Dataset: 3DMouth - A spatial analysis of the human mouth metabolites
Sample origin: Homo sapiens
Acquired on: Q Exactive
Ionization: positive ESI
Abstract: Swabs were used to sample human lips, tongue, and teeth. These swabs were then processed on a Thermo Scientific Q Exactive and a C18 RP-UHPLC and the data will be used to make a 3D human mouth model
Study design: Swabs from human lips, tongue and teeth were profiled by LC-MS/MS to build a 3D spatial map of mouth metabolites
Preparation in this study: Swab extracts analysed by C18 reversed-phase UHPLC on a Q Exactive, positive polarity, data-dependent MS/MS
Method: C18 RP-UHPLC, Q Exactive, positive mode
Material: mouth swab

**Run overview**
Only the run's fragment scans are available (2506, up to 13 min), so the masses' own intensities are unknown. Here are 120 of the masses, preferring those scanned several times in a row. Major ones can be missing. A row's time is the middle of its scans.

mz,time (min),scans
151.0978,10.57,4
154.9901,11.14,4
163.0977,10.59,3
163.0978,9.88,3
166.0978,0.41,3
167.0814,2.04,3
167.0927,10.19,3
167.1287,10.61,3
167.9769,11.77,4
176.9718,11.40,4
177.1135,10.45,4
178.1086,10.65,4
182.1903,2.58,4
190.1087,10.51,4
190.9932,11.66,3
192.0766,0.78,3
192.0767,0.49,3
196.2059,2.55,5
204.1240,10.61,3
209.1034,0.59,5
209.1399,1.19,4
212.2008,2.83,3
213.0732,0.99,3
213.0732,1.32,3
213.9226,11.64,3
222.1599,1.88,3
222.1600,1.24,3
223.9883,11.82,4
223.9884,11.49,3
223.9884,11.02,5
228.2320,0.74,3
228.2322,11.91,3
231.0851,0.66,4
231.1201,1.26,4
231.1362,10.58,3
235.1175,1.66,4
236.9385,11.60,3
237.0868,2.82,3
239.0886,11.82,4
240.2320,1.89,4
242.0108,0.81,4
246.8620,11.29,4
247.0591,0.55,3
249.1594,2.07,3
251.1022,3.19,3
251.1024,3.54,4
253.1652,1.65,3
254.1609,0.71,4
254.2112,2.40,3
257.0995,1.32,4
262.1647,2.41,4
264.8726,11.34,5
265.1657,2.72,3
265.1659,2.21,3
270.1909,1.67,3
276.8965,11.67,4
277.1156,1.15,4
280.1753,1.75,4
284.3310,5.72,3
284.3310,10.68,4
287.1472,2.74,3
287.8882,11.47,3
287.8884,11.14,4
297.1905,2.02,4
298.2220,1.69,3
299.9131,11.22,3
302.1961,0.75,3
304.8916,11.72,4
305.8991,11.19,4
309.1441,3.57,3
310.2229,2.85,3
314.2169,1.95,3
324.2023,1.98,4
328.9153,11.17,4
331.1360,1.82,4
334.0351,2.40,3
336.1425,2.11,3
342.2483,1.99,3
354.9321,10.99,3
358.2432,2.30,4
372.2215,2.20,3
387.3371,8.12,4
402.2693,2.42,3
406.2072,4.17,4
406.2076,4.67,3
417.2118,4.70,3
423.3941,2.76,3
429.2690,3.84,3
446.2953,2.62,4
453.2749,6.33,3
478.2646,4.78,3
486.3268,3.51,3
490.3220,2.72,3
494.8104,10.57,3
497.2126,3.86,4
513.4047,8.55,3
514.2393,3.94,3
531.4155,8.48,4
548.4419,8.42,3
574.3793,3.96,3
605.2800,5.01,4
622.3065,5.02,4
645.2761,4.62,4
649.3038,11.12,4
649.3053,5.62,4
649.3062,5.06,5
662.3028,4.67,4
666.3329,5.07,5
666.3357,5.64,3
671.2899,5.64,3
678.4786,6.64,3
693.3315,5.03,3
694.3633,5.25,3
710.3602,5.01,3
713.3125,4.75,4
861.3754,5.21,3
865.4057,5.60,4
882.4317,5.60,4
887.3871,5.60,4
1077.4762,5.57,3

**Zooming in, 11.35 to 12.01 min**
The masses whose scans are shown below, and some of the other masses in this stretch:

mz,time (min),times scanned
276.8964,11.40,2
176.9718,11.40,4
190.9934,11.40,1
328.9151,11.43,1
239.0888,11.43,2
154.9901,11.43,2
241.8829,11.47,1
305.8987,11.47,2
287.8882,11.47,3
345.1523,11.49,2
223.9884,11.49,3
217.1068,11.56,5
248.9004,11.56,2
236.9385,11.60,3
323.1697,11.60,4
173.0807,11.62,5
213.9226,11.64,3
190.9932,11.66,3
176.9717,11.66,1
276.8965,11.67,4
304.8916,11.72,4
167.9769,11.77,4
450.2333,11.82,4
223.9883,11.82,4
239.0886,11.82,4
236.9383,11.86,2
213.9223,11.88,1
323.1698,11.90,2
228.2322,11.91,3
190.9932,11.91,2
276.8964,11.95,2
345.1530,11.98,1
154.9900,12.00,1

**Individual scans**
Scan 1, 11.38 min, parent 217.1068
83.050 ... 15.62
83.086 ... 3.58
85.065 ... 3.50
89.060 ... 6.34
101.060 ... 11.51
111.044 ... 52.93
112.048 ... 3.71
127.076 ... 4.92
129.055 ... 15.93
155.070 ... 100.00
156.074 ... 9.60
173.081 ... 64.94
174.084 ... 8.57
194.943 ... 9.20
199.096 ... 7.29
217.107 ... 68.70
Composition C10H17O5+; not identified further. (p = 0.99)

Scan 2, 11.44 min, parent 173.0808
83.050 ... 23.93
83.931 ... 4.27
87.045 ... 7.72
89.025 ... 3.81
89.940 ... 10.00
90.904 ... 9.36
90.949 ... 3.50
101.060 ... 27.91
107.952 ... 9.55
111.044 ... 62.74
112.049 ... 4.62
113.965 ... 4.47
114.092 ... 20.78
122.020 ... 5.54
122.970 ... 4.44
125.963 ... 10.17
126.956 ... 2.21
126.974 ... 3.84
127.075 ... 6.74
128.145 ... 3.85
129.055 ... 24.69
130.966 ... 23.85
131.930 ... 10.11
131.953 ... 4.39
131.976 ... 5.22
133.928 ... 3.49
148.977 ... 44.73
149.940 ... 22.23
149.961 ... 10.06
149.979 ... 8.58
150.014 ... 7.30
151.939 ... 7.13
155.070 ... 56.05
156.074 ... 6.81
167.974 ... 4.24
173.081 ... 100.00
Composition C8H13O4+; not identified further. May be an in-source fragment. (p = 0.99)

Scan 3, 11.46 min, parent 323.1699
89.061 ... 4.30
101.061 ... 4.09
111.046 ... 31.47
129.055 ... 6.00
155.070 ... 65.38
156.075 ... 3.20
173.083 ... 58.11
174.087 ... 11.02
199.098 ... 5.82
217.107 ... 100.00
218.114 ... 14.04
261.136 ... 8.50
Composition C14H27O8+; not identified further. (p = 0.98) Class: Fatty Acyls.

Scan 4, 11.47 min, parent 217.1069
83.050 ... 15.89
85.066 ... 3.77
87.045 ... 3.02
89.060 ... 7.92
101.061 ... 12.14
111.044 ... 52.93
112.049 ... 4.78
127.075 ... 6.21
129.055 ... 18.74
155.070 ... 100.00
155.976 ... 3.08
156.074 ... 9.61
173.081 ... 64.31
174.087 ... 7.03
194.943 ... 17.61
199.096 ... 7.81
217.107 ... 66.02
Composition C10H17O5+; not identified further. (p = 0.99)

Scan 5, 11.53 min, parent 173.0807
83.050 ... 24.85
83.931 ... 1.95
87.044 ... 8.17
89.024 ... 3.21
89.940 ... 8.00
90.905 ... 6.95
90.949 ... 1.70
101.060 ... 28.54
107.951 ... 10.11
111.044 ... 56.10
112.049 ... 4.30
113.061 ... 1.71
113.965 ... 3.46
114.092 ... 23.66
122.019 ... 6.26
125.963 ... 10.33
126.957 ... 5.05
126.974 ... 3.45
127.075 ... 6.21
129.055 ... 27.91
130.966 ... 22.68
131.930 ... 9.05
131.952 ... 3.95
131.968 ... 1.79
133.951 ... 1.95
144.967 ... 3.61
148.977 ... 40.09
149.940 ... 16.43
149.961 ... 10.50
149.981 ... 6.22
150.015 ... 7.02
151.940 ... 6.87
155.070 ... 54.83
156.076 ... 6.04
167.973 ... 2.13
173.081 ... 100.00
Composition C8H13O4+; not identified further. May be an in-source fragment. (p = 0.99)

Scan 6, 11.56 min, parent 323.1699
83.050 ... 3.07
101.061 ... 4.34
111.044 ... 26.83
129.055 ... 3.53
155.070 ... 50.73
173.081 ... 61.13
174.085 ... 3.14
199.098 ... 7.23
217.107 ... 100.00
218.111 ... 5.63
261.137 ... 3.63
Composition C14H27O8+; not identified further. (p = 0.98) Class: Fatty Acyls.

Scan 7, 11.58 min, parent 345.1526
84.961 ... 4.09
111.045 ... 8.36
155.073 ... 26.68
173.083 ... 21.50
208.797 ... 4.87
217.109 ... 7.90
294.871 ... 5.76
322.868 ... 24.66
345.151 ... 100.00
Composition C16H25O8+; not identified further. Another ion of the same compound would help confirm this. (p = 0.91)

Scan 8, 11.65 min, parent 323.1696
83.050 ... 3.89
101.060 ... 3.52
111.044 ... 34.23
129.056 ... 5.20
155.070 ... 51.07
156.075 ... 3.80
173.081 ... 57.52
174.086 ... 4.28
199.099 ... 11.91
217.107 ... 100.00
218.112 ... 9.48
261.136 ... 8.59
Fragments: 261.136 C12H21O6+, 217.107 C10H17O5+, 173.081 C8H13O4+, 129.056 C6H9O3+, 111.044 C6H7O2+. Composition C14H27O8+; not identified further. (p = 0.98) Class: Fatty Acyls.

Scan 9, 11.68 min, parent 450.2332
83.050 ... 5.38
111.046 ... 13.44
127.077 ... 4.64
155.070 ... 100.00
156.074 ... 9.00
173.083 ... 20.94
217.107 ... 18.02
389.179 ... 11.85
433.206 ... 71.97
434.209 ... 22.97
Composition C20H36NO10+; not identified further. (p = 0.99) Class: Carboxylic acids and derivatives.

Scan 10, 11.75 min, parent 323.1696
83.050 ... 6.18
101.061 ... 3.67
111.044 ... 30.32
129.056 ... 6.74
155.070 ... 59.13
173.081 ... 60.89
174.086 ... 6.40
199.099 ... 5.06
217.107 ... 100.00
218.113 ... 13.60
Assigned product ions: 217.107 C10H17O5+, 173.081 C8H13O4+, 111.044 C6H7O2+. Composition C14H27O8+; not identified further. (p = 0.98) Class: Fatty Acyls.

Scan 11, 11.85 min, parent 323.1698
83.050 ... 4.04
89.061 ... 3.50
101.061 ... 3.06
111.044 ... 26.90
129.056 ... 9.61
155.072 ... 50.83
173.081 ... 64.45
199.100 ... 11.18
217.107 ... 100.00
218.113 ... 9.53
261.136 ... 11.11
Assigned product ions: 261.136 C12H21O6+, 217.107 C10H17O5+, 173.081 C8H13O4+, 129.056 C6H9O3+, 111.044 C6H7O2+, 83.050 C5H7O+. Composition C14H27O8+; not identified further. (p = 0.98) Class: Fatty Acyls.

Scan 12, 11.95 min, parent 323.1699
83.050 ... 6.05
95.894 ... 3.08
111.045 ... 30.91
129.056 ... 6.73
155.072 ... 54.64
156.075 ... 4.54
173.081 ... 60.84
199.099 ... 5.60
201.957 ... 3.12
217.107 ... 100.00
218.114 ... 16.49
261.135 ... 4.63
Composition C14H27O8+; not identified further. (p = 0.98) Class: Fatty Acyls.

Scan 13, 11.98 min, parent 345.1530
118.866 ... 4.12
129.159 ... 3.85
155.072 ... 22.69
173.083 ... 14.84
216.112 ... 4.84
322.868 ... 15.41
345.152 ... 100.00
Composition C16H25O8+; not identified further. Another ion of the same compound would help confirm this. (p = 0.92)

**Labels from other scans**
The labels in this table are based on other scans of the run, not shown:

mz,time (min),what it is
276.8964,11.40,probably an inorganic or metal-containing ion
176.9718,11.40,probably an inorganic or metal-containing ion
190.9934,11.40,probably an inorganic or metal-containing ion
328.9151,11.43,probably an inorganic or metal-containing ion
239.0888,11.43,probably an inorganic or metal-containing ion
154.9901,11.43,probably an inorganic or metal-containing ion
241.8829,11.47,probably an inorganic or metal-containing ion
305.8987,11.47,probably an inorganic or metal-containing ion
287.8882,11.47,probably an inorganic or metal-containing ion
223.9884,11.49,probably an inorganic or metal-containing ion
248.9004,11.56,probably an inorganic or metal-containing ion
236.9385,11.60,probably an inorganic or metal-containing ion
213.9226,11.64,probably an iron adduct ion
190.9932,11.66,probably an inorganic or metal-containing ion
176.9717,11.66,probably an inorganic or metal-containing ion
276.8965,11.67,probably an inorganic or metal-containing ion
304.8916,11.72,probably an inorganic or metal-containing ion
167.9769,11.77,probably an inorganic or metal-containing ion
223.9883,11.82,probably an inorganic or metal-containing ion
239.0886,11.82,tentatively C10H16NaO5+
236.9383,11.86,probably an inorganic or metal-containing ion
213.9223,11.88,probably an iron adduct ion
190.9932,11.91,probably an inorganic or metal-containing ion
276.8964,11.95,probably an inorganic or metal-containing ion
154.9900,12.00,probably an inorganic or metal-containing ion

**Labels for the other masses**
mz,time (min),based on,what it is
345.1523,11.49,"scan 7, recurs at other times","probably C16H25O8+ (perhaps background, or a peak's tail)"
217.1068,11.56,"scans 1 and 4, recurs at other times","C10H17O5+ (perhaps background, or a peak's tail)"
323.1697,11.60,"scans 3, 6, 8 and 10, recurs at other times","C14H27O8+ (perhaps background, or a peak's tail)"
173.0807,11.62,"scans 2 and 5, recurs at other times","C8H13O4+ (perhaps background, or a peak's tail)"
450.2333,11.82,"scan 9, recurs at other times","C20H36NO10+ (perhaps background, or a peak's tail)"
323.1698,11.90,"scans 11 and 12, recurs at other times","C14H27O8+ (perhaps background, or a peak's tail)"
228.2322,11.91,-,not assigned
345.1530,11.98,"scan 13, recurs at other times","probably C16H25O8+ (perhaps background, or a peak's tail)"